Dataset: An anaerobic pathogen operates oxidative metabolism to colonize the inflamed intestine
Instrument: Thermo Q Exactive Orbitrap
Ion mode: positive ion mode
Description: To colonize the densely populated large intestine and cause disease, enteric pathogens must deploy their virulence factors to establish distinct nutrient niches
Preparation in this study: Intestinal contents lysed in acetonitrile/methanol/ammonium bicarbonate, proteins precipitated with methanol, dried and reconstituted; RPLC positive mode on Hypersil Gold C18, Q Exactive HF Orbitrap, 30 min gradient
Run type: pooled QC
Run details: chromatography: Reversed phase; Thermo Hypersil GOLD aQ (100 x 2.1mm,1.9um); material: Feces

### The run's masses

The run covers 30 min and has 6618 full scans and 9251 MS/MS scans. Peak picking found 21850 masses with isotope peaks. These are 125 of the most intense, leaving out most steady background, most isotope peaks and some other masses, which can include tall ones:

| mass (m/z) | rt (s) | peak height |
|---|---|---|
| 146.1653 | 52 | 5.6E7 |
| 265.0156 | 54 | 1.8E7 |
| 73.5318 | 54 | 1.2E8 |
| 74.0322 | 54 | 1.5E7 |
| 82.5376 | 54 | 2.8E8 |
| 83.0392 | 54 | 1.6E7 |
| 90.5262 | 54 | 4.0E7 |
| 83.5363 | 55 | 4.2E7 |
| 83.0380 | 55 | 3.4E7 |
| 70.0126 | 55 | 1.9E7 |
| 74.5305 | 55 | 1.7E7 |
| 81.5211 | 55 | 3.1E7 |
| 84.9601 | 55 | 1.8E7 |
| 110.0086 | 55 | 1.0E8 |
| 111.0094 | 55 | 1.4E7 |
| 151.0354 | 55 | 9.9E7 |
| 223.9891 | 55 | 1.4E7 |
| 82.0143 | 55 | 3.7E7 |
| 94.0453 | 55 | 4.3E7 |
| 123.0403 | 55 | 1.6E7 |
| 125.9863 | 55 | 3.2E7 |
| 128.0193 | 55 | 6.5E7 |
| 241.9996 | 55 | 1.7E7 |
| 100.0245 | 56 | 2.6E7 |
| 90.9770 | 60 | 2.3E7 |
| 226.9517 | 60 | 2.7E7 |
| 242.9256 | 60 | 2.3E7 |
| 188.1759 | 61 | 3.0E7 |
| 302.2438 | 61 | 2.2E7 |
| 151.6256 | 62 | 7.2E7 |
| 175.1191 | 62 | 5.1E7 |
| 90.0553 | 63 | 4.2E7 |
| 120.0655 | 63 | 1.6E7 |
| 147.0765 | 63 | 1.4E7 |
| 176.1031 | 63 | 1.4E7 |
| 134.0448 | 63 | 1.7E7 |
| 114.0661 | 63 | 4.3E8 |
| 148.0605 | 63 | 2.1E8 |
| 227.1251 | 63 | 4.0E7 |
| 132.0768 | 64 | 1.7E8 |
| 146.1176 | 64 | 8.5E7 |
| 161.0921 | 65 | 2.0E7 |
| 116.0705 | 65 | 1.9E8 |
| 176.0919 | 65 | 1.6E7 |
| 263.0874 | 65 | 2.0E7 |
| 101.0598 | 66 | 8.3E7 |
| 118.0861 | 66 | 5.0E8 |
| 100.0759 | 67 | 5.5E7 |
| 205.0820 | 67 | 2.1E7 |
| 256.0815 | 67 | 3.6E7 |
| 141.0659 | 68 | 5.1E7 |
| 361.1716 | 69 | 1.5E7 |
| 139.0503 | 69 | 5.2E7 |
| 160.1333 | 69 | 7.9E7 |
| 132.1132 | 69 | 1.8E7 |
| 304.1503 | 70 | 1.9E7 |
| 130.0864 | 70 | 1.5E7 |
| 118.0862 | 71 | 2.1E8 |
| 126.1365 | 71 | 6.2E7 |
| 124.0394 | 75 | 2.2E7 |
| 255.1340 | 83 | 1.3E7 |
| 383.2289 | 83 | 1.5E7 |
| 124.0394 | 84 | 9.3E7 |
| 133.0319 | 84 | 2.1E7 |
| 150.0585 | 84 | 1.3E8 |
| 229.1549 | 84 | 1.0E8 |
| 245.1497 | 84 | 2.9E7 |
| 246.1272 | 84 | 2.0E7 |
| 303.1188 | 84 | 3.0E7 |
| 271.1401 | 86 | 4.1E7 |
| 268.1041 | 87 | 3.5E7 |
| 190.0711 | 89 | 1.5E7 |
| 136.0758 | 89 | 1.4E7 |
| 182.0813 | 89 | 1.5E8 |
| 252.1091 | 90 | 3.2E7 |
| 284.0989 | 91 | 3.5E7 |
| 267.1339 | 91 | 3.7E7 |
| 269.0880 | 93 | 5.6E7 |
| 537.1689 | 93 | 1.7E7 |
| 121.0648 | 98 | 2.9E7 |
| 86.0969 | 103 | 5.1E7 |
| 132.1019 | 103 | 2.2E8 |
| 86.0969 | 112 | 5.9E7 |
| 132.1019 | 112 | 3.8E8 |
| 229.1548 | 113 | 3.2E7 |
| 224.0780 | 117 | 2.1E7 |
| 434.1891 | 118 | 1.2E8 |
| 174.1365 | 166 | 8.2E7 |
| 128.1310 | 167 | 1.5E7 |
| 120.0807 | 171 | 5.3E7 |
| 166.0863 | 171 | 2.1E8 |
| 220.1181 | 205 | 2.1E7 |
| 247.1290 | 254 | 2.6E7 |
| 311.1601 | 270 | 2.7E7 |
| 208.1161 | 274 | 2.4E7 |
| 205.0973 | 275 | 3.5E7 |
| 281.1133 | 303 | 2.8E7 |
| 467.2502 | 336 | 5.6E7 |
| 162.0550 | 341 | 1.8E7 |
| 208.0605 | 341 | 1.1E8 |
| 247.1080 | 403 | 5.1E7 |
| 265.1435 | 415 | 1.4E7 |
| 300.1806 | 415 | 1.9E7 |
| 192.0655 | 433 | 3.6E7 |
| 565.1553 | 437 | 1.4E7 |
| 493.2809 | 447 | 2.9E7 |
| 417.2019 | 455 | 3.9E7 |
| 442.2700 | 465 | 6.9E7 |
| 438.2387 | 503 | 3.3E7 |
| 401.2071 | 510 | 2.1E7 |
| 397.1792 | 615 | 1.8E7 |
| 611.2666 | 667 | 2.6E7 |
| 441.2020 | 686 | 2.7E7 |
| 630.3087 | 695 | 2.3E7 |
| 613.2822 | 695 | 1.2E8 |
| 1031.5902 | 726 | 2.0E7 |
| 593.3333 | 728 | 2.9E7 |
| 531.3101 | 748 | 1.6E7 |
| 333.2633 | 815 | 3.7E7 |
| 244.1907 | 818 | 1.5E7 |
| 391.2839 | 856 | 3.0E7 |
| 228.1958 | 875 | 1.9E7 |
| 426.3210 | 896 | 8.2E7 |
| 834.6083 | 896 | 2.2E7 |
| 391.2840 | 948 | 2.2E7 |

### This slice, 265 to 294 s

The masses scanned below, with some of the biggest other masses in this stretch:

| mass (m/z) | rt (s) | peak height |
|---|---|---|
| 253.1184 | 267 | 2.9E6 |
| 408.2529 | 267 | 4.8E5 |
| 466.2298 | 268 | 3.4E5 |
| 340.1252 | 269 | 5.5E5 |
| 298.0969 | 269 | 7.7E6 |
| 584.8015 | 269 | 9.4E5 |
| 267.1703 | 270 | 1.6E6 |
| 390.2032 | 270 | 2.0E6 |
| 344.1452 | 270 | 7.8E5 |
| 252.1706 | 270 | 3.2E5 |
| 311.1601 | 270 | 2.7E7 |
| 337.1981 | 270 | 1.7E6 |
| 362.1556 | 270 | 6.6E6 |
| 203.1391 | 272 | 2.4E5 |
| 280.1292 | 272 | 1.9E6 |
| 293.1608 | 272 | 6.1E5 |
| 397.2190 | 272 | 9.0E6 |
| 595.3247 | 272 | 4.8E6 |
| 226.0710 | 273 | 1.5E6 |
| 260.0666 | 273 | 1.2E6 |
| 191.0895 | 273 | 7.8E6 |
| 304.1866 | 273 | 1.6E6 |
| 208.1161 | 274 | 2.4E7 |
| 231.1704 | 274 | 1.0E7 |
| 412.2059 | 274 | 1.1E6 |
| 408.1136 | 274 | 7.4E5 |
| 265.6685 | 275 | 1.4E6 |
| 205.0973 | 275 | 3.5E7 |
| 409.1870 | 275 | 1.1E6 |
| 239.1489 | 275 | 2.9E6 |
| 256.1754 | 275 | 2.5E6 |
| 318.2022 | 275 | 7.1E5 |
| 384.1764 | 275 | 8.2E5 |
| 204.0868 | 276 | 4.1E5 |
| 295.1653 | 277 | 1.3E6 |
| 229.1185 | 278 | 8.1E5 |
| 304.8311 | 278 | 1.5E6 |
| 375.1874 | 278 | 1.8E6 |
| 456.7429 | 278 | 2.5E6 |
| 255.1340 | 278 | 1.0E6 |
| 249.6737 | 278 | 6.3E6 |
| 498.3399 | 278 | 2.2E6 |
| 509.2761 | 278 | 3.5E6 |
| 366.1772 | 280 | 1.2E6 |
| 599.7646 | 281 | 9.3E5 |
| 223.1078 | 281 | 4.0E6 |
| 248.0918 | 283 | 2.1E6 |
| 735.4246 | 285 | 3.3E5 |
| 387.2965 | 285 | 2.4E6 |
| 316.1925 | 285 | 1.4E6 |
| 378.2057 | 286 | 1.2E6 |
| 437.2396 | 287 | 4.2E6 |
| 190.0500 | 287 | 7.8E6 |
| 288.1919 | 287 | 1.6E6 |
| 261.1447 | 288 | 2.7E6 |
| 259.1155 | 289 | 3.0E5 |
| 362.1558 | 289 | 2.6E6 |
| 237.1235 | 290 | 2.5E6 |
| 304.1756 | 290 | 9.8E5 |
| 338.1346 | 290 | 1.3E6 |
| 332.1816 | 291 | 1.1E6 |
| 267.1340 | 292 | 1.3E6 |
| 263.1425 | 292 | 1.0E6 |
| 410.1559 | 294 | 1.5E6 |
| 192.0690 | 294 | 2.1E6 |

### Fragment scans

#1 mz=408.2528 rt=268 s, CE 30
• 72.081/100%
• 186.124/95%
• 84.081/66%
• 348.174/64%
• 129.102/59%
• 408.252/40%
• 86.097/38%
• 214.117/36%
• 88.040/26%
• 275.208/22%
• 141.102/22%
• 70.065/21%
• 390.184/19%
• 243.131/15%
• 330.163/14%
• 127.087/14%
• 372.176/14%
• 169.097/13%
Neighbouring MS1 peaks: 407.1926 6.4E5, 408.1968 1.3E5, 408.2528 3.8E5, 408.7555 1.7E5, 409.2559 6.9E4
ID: Fragments with one fitting formula: 169.097 C8H13N2O2+, 141.102 C7H13N2O+, 129.102 C6H13N2O+, 127.087 C6H11N2O+, 88.040 C3H6NO2+, 86.097 C5H12N+, 84.081 C5H10N+, 72.081 C4H10N+, 70.065 C4H8N+. Often a marker: 86.097 (leucine or isoleucine immonium), 84.081 (lysine or pipecolate immonium), 70.065 (proline immonium); isomers are possible.

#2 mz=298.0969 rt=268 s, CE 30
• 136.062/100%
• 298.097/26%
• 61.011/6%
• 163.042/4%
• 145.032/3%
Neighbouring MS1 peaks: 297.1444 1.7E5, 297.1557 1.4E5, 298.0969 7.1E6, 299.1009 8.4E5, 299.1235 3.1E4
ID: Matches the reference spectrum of 5'-methylthioadenosine. Formula C11H15N5O3S, ion [M+H]+, structure CSCC1OC(n2cnc3c(N)ncnc32)C(O)C1O. (Nucleosides, nucleotides, and analogues > 5-deoxyribonucleosides).
Annotated peaks:
61.011 C2H5S+
136.062 C5H6N5+ protonated adenine
145.032 C6H9O2S+
163.042 C6H11O3S+ (piece *C1OC(CSC)C(O)C1O)
298.097 precursor

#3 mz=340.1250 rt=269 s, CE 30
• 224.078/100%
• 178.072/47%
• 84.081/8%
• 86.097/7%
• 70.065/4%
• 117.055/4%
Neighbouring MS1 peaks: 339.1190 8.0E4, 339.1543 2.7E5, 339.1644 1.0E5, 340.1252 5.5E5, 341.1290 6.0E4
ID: Likely formula C13H17N5O6 ([M+H]+, ion C13H18N5O6+). Class: Purine nucleosides.
Annotated peaks:
84.081 C5H10N+
86.097 C5H12N+
178.072 C7H8N5O+
224.078 C8H10N5O3+
Possible structures for C13H17N5O6 [M+H]+ (probability):
CC(Nc1nc2c(ncn2C2CC(O)C(CO)O2)c(=O)[nH]1)C(=O)O: 18%
something else: 82%

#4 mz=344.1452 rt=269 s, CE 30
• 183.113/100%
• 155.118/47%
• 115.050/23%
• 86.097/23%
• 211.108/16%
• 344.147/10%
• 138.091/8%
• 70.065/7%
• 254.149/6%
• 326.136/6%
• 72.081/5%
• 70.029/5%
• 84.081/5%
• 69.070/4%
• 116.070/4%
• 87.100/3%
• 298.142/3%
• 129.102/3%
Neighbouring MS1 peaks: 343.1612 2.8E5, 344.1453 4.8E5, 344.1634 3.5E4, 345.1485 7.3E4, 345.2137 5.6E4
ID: The ion is C14H22N3O7+. This ion alone may not settle the call.
Annotated peaks:
70.029 C3H4NO+
70.065 C4H8N+
72.081 C4H10N+
84.081 C5H10N+
86.097 C5H12N+
115.050 C4H7N2O2+
138.091 C8H12NO+
155.118 C8H15N2O+
183.113 C9H15N2O2+
211.108 C10H15N2O3+
254.149 C12H20N3O3+ loss of C2H2O4
344.147 precursor

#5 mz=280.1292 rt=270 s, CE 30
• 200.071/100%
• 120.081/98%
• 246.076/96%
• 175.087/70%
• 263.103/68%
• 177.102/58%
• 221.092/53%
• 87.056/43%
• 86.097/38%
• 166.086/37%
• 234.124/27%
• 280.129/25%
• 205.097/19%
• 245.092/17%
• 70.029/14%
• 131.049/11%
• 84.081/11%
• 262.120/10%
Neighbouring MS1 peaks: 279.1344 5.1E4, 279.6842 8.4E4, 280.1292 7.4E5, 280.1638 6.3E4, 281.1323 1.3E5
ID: Neutral formula C13H17N3O4 ([M+H]+); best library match asparaginyl-phenylalanine, SMILES C(=O)(O)C(Cc1ccccc1)NC(=O)C(N)CC(N)=O. Compound class: Carboxylic acids and derivatives.
Annotated peaks:
70.029 C3H4NO+
84.081 C5H10N+
86.097 C5H12N+
87.056 C3H7N2O+
120.081 C8H10N+ phenylalanine immonium
131.049 C9H7O+
166.086 C9H12NO2+ (piece *NC(Cc1ccccc1)C(=O)O)
175.087 C10H11N2O+
177.102 C10H13N2O+
200.071 C12H10NO2+
221.092 C11H13N2O3+ (piece *C(N)C(=O)NC(Cc1ccccc1)C(=O)O)
234.124 C12H16N3O2+ loss of CH2O2
245.092 C13H13N2O3+ loss of H2O + NH3
263.103 C13H15N2O4+ loss of NH3
280.129 precursor

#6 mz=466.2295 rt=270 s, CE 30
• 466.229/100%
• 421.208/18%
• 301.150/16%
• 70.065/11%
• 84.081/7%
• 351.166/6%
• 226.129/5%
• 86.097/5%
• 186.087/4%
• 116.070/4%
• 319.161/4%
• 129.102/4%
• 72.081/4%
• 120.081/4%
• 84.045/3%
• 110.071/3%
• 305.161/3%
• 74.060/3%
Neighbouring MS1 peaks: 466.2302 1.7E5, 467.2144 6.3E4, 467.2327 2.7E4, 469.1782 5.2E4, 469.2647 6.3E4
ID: The ion is C21H32N5O7+. This ion alone may not settle the call.
Annotated peaks:
70.065 C4H8N+
72.081 C4H10N+
74.060 C3H8NO+
84.045 C4H6NO+
84.081 C5H10N+
86.097 C5H12N+
110.071 C5H8N3+
116.070 C5H10NO2+
120.081 C8H10N+
129.102 C6H13N2O+
186.087 C7H12N3O3+
301.150 C12H21N4O5+
305.161 C15H21N4O3+
319.161 C12H23N4O6+
351.166 C16H23N4O5+
421.208 C20H29N4O6+ loss of CH3NO
466.229 precursor

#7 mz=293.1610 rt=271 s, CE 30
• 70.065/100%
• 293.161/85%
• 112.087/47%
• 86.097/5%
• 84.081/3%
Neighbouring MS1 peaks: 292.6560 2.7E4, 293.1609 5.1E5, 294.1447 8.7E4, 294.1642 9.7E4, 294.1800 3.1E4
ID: Best ion formula, uncertain: C14H21N4O3+.
Annotated peaks:
70.065 C4H8N+
86.097 C5H12N+
112.087 C5H10N3+
293.161 precursor

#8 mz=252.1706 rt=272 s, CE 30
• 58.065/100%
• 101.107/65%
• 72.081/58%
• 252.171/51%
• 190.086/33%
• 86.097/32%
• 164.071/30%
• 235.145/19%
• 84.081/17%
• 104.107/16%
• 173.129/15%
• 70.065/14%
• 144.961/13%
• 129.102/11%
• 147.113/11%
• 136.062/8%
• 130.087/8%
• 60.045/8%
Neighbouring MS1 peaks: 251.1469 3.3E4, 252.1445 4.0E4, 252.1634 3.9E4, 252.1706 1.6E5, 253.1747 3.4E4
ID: Likely formula C13H21N3O2 ([M+H]+, ion C13H22N3O2+).
Annotated peaks:
58.065 C3H8N+
60.045 C2H6NO+
70.065 C4H8N+
72.081 C4H10N+
84.081 C5H10N+
86.097 C5H12N+
101.107 C5H13N2+
104.107 C5H14NO+
129.102 C6H13N2O+
130.087 C6H12NO2+
147.113 C6H15N2O2+
164.071 C9H10NO2+ loss of C4H12N2
173.129 C8H17N2O2+ loss of C5H5N
235.145 C13H19N2O2+ loss of NH3
252.171 precursor

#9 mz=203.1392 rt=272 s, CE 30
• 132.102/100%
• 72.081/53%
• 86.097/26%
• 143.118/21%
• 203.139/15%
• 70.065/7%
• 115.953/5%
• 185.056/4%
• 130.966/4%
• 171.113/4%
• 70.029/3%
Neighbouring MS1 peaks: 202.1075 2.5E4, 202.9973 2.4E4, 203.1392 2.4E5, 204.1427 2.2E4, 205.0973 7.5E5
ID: The ion is C9H19N2O3+. Class: Carboxylic acids and derivatives.
Annotated peaks:
70.065 C4H8N+
72.081 C4H10N+
86.097 C5H12N+
132.102 C6H14NO2+ loss of C3H5NO
143.118 C7H15N2O+ loss of C2H4O2
203.139 precursor

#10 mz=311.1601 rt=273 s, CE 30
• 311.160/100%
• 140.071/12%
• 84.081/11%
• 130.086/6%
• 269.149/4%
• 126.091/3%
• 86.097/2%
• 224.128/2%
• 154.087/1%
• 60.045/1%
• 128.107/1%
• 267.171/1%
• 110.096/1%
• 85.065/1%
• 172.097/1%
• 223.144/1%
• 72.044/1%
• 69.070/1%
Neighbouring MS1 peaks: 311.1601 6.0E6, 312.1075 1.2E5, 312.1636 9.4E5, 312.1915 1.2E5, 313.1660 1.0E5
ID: Likely formula C15H22N2O5 ([M+H]+, ion C15H23N2O5+). Class: Carboxylic acids and derivatives.
Annotated peaks:
60.045 C2H6NO+
69.070 C5H9+
72.044 C3H6NO+
84.081 C5H10N+
85.065 C5H9O+
86.097 C5H12N+
110.096 C7H12N+
126.091 C7H12NO+
128.107 C7H14NO+
130.086 C6H12NO2+
140.071 C7H10NO2+
154.087 C8H12NO2+
172.097 C8H14NO3+
223.144 C12H19N2O2+ loss of C3H4O3
224.128 C12H18NO3+ loss of C3H5NO2
267.171 C14H23N2O3+ loss of CO2
269.149 C13H21N2O4+ loss of C2H2O
311.160 precursor
Possible structures for C15H22N2O5 [M+H]+ (probability):
COc1cn(CCCCC(NC(C)=O)C(=O)O)c(C)cc1=O (in silico): 7%
CCc1c(O)c(=O)ccn1CCCCC(NC(C)=O)C(=O)O (in silico): 3%
something else: 90%

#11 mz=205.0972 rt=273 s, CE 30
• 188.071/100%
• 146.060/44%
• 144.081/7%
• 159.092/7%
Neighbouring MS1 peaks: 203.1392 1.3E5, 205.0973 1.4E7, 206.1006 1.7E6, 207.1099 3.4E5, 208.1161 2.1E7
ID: [M+H]+, C11H12N2O2, NC(Cc1c[nH]c2ccccc12)C(=O)O, Tryptophan [level 2] Could also be O=C(O)CNCc1c[nH]c2ccccc12. Compound class: Organoheterocyclic compounds / Indoles and derivatives.
Annotated peaks:
144.081 C10H10N+ loss of CH3NO2
146.060 C9H8NO+ loss of C2H5NO
159.092 C10H11N2+ loss of CH2O2
188.071 C11H10NO2+ loss of NH3

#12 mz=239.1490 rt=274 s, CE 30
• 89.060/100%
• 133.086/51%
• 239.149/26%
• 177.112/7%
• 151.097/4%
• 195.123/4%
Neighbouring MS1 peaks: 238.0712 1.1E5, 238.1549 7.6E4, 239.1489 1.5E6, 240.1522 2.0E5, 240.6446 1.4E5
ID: The ion is C10H23O6+. Class: Organooxygen compounds.
Annotated peaks:
89.060 C4H9O2+
133.086 C6H13O3+
151.097 C6H15O4+ loss of C4H8O2
177.112 C8H17O4+ loss of C2H6O2
239.149 precursor

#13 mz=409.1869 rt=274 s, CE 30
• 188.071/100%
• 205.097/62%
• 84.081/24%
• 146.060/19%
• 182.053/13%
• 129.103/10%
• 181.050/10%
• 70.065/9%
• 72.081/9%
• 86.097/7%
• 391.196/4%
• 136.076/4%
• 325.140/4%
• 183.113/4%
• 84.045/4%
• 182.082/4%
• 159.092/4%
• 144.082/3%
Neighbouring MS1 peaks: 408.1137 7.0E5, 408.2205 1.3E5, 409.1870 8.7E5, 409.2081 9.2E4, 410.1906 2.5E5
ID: Appears at about the same time as scan 11, and the two masses fit one molecule, C11H12N2O2, as [M+H]+ there and [2M+H]+ here. That would make the ion C22H25N4O4+.
Annotated peaks:
70.065 C4H8N+
72.081 C4H10N+
84.081 C5H10N+
86.097 C5H12N+
129.103 C6H13N2O+
136.076 C8H10NO+
146.060 C9H8NO+
181.050 C9H9O4+
188.071 C11H10NO2+
205.097 C11H13N2O2+

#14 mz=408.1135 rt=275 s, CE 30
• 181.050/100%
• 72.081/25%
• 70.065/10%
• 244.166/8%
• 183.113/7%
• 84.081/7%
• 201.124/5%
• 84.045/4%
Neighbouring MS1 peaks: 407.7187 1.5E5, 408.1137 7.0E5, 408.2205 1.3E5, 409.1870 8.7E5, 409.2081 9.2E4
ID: The ion is C15H22NO12+.
Annotated peaks:
181.050 C9H9O4+

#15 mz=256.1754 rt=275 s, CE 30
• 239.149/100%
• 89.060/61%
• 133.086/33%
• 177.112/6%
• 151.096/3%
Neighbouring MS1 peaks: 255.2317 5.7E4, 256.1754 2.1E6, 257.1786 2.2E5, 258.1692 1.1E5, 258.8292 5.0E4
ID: Best structure, with high confidence: pentaethylene glycol, OCCOCCOCCOCCOCCO (C10H22O6, [M+NH4]+). Class: Organooxygen compounds.
Annotated peaks:
89.060 C4H9O2+ (piece *CCOCCO)
133.086 C6H13O3+ (piece *CCOCCOCCO)
177.112 C8H17O4+ (piece *CCOCCOCCOCCO)
239.149 C10H23O6+ loss of NH3
Possible structures for C10H22O6 [M+NH4]+ (probability):
pentaethylene glycol, OCCOCCOCCOCCOCCO: 91%
something else: 9%

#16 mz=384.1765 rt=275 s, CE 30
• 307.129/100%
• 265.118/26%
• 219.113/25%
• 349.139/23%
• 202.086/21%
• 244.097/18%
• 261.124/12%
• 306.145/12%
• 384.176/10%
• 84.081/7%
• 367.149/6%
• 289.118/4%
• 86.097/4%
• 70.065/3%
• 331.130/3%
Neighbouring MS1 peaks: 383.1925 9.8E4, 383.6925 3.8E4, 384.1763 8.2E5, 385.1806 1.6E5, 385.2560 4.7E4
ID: The ion is C17H26N3O7+. Class: Carboxylic acids and derivatives.
Annotated peaks:
84.081 C5H10N+
202.086 C12H12NO2+
219.113 C12H15N2O2+
244.097 C14H14NO3+
261.124 C14H17N2O3+
265.118 C13H17N2O4+
306.145 C15H20N3O4+ loss of C2H6O3
307.129 C15H19N2O5+ loss of C2H7NO2
349.139 C17H21N2O6+ loss of H2O + NH3
367.149 C17H23N2O7+ loss of NH3
384.176 precursor

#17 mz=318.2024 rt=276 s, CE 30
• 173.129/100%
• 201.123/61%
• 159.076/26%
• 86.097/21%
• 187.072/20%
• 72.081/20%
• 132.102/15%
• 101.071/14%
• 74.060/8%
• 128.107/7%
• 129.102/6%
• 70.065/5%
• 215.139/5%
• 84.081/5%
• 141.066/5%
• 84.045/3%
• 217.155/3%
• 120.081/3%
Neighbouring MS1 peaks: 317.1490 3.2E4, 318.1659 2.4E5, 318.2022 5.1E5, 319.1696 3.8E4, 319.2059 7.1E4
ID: Likely formula C14H27N3O5 ([M+H]+, ion C14H28N3O5+). Class: Polypeptides.
Annotated peaks:
70.065 C4H8N+
72.081 C4H10N+
74.060 C3H8NO+
84.081 C5H10N+
86.097 C5H12N+
101.071 C4H9N2O+
128.107 C7H14NO+
129.102 C6H13N2O+
132.102 C6H14NO2+
141.066 C6H9N2O2+
159.076 C6H11N2O3+
173.129 C8H17N2O2+
187.072 C7H11N2O4+
201.123 C9H17N2O3+
215.139 C10H19N2O3+
Possible structures for C14H27N3O5 [M+H]+ (probability):
Thr-Val-Val, CC(C)C(NC(=O)C(NC(=O)C(N)C(C)O)C(C)C)C(=O)O: 15%
Ser-Leu-Val, CC(C)CC(NC(=O)C(N)CO)C(=O)NC(C(=O)O)C(C)C: 3%
something else: 82%

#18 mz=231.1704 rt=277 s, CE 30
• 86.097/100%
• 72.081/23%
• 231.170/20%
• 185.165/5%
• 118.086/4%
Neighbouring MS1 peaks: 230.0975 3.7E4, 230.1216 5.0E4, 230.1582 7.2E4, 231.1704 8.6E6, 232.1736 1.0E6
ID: The ion is C11H23N2O3+. Class: Carboxylic acids and derivatives.
Annotated peaks:
72.081 C4H10N+
86.097 C5H12N+
185.165 C10H21N2O+ loss of CH2O2
231.170 precursor

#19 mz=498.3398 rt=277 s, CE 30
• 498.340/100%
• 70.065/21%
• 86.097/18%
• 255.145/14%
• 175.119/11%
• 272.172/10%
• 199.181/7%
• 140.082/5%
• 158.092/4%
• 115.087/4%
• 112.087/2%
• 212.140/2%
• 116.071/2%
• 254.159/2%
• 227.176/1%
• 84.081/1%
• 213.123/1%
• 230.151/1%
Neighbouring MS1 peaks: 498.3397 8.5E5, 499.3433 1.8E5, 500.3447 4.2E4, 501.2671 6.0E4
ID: Likely formula C23H43N7O5 ([M+H]+, ion C23H44N7O5+).
Annotated peaks:
70.065 C4H8N+
84.081 C5H10N+
86.097 C5H12N+
112.087 C5H10N3+
115.087 C5H11N2O+
116.071 C5H10NO2+
140.082 C6H10N3O+
158.092 C6H12N3O2+
175.119 C6H15N4O2+
199.181 C11H23N2O+
212.140 C10H18N3O2+
213.123 C10H17N2O3+
227.176 C12H23N2O2+
230.151 C10H20N3O3+
255.145 C11H19N4O3+
272.172 C11H22N5O3+
498.340 precursor
Possible structures for C23H43N7O5 [M+H]+ (probability):
CCC(C)C(N)C(=O)NC(C(=O)N1CCCC1C(=O)NC(CCCNC(=N)N)C(=O)O)C(C)CC (in silico): 6%
CCC(C)C(NC(=O)C(N)CC(C)C)C(=O)N1CCCC1C(=O)NC(CCCNC(=N)N)C(=O)O (in silico): 4%
CCC(C)C(N)C(=O)NC(CC(C)C)C(=O)N1CCCC1C(=O)NC(CCCNC(=N)N)C(=O)O (in silico): 4%
something else: 86%

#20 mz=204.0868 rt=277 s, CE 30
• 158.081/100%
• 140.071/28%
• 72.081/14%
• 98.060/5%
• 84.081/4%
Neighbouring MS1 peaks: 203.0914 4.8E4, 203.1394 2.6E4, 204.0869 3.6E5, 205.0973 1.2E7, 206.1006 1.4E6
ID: Likely formula C8H13NO5 ([M+H]+, ion C8H14NO5+). Class: Carboxylic acids and derivatives.
Annotated peaks:
72.081 C4H10N+
98.060 C5H8NO+
140.071 C7H10NO2+ loss of CH2O2 + H2O
158.081 C7H12NO3+ loss of CH2O2
Possible structures for C8H13NO5 [M+H]+ (probability):
2-[(2-carboxyacetyl)amino]-3-methylbutanoic acid, CC(C)C(NC(=O)CC(=O)O)C(=O)O: 50%
something else: 50%

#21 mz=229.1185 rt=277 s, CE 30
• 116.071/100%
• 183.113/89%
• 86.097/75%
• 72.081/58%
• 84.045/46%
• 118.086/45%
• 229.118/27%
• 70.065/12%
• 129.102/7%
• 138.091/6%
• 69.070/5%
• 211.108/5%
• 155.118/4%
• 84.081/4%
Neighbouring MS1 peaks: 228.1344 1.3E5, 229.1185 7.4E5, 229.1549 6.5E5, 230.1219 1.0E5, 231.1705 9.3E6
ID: The ion is C10H17N2O4+. Class: Carboxylic acids and derivatives. Possibly formed in the source.
Annotated peaks:
69.070 C5H9+
70.065 C4H8N+
72.081 C4H10N+
84.045 C4H6NO+
86.097 C5H12N+
116.071 C5H10NO2+
118.086 C5H12NO2+
129.102 C6H13N2O+
138.091 C8H12NO+ loss of C2H5NO3
183.113 C9H15N2O2+ loss of CH2O2
211.108 C10H15N2O3+ loss of H2O
229.118 precursor

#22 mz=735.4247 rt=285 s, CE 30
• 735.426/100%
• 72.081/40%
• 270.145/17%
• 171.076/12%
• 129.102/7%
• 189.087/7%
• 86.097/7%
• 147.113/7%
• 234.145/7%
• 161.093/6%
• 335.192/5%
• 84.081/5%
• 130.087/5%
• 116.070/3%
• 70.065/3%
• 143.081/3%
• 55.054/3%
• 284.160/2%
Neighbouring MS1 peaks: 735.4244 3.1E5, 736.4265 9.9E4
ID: Likely formula C31H58N8O12 ([M+H]+, ion C31H59N8O12+). Class: Polypeptides.
Annotated peaks:
55.054 C4H7+
70.065 C4H8N+
72.081 C4H10N+
84.081 C5H10N+
86.097 C5H12N+
116.070 C5H10NO2+
129.102 C6H13N2O+
130.087 C6H12NO2+
143.081 C6H11N2O2+
147.113 C6H15N2O2+
161.093 C6H13N2O3+
171.076 C7H11N2O3+
189.087 C7H13N2O4+
234.145 C9H20N3O4+
270.145 C12H20N3O4+
284.160 C13H22N3O4+
335.192 C13H27N4O6+
735.426 precursor
Possible structures for C31H58N8O12 [M+H]+ (probability):
CC(C)CC(NC(=O)C(NC(=O)C(NC(=O)C(N)CO)C(C)O)C(C)C)C(=O)NC(C(=O)NC(CO)C(=O)NC(CCCCN)C(=O)O)C(C)O (in silico): 11%
something else: 89%

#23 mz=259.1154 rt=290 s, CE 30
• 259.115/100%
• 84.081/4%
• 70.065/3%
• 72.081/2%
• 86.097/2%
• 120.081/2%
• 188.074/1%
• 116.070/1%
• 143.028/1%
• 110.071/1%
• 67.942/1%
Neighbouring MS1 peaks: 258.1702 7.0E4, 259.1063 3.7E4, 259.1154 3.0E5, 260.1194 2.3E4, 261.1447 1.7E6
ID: Fragments with one fitting formula: 120.081 C8H10N+, 110.071 C5H8N3+, 86.097 C5H12N+, 84.081 C5H10N+, 72.081 C4H10N+, 70.065 C4H8N+. Often a marker: 120.081 (phenylalanine immonium), 110.071 (histidine immonium), 86.097 (leucine or isoleucine immonium); isomers are possible.

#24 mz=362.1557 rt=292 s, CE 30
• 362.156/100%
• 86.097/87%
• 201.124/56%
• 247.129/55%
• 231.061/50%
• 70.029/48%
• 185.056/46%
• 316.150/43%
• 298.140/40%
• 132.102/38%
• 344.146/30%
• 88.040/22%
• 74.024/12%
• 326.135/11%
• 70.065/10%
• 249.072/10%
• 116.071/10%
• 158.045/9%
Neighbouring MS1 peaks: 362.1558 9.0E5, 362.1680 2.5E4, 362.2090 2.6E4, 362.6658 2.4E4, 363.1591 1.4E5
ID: Likely formula C14H23N3O8 ([M+H]+, ion C14H24N3O8+).
Annotated peaks:
70.029 C3H4NO+
70.065 C4H8N+
74.024 C2H4NO2+
86.097 C5H12N+
88.040 C3H6NO2+
116.071 C5H10NO2+
132.102 C6H14NO2+
158.045 C6H8NO4+
185.056 C7H9N2O4+
201.124 C9H17N2O3+
231.061 C8H11N2O6+
247.129 C10H19N2O5+
249.072 C8H13N2O7+
298.140 C13H20N3O5+ loss of CH2O2 + H2O
316.150 C13H22N3O6+ loss of CH2O2
326.135 C14H20N3O6+ loss of 2 H2O
344.146 C14H22N3O7+ loss of H2O
362.156 precursor
Possible structures for C14H23N3O8 [M+H]+ (probability):
Asp-Asp-Ile, CCC(C)C(NC(=O)C(CC(=O)O)NC(=O)C(N)CC(=O)O)C(=O)O: 12%
Asp-Asp-Leu, CC(C)CC(NC(=O)C(CC(=O)O)NC(=O)C(N)CC(=O)O)C(=O)O: 11%
something else: 77%

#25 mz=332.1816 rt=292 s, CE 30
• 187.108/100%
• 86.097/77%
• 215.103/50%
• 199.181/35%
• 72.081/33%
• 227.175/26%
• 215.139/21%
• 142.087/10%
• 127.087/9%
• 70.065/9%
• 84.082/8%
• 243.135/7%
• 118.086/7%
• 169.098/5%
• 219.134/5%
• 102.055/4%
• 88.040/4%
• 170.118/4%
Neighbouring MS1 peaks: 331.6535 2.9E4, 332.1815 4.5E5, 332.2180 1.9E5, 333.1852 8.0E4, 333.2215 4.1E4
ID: Likely formula C14H25N3O6 ([M+H]+, ion C14H26N3O6+).
Annotated peaks:
70.065 C4H8N+
72.081 C4H10N+
84.082 C5H10N+
86.097 C5H12N+
88.040 C3H6NO2+
102.055 C4H8NO2+
118.086 C5H12NO2+
127.087 C6H11N2O+
142.087 C7H12NO2+
169.098 C8H13N2O2+
187.108 C8H15N2O3+
199.181 C11H23N2O+
215.103 C9H15N2O4+
215.139 C10H19N2O3+
219.134 C9H19N2O4+
227.175 C12H23N2O2+
243.135 C11H19N2O4+ loss of C3H7NO2
Possible structures for C14H25N3O6 [M+H]+ (probability):
Asp-Val-Val, CC(C)C(NC(=O)C(NC(=O)C(N)CC(=O)O)C(C)C)C(=O)O: 14%
something else: 86%

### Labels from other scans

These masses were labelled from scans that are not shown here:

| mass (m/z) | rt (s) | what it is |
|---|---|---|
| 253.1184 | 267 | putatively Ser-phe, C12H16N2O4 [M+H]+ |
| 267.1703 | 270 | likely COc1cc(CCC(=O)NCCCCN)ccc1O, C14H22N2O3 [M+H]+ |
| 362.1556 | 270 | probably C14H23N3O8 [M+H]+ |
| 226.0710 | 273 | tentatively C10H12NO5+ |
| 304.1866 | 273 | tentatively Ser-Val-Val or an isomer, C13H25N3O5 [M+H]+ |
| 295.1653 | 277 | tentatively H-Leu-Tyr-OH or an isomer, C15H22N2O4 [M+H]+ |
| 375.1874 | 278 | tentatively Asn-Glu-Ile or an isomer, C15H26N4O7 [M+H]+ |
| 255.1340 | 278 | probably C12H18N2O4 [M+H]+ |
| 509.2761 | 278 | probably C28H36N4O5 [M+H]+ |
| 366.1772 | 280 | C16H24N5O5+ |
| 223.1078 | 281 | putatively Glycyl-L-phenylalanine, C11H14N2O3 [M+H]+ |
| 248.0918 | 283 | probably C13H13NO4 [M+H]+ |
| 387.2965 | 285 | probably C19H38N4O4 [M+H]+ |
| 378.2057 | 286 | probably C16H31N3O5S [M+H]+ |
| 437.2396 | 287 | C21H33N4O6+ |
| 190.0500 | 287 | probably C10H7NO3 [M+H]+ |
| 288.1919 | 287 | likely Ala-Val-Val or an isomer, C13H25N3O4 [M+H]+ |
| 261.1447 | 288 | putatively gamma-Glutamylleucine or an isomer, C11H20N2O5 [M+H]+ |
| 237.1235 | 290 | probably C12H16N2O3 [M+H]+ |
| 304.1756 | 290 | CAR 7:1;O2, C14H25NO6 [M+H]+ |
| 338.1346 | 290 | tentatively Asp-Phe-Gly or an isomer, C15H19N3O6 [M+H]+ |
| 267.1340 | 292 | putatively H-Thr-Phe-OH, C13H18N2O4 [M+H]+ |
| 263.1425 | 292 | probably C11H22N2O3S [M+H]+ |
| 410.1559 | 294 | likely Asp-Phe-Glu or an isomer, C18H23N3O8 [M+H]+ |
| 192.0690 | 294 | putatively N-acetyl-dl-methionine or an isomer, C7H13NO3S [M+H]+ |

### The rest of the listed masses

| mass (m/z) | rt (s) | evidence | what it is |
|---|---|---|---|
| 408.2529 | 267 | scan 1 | no label |
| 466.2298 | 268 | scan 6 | probably C21H32N5O7+ |
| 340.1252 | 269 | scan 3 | probably C13H17N5O6 [M+H]+ |
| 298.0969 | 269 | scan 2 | putatively 5'-methylthioadenosine, C11H15N5O3S [M+H]+ |
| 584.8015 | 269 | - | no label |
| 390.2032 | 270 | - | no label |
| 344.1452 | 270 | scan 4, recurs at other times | probably C14H22N3O7+ (perhaps background, or a peak's tail) |
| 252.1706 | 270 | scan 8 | probably C13H21N3O2 [M+H]+ |
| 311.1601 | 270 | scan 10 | probably C15H22N2O5 [M+H]+ |
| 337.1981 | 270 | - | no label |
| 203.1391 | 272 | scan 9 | C9H19N2O3+ |
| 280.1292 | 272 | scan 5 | putatively asparaginyl-phenylalanine, C13H17N3O4 [M+H]+ |
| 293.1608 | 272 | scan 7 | tentatively C14H21N4O3+ |
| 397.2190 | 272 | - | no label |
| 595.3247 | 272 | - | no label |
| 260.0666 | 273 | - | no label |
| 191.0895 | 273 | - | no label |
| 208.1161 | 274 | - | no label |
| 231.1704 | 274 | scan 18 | C11H23N2O3+ |
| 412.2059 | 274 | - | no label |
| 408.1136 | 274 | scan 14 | C15H22NO12+ |
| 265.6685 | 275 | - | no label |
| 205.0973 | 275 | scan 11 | putatively Tryptophan or an isomer, C11H12N2O2 [M+H]+ |
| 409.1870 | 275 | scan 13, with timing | probably [2M+H]+ of the molecule that gives 205.0973 (putatively Tryptophan or an isomer) |
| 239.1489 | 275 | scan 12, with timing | probably [M+H]+ of the molecule that gives 256.1754 (pentaethylene glycol), usually a lab contaminant |
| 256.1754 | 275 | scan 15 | pentaethylene glycol, C10H22O6 [M+NH4]+, usually a lab contaminant |
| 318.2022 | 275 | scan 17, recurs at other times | probably C14H27N3O5 [M+H]+ (perhaps background, or a peak's tail) |
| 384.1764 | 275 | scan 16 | C17H26N3O7+ |
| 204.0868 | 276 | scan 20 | probably C8H13NO5 [M+H]+ |
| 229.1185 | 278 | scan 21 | C10H17N2O4+ |
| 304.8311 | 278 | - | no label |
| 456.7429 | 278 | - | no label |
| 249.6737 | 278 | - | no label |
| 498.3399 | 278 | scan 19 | probably C23H43N7O5 [M+H]+ |
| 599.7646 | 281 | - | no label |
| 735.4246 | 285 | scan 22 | probably C31H58N8O12 [M+H]+ |
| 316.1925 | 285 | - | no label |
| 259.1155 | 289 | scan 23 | no label |
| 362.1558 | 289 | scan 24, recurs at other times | probably C14H23N3O8 [M+H]+ (perhaps background, or a peak's tail) |
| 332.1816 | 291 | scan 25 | probably C14H25N3O6 [M+H]+ |

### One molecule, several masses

- At 275 s, 2 masses probably come from one molecule, putatively Tryptophan or an isomer (C11H12N2O2): 205.0973 [M+H]+ and 409.1870 [2M+H]+.
- At 275 s, 2 masses probably come from one molecule, pentaethylene glycol (C10H22O6), usually a lab contaminant: 256.1754 [M+NH4]+ and 239.1489 [M+H]+.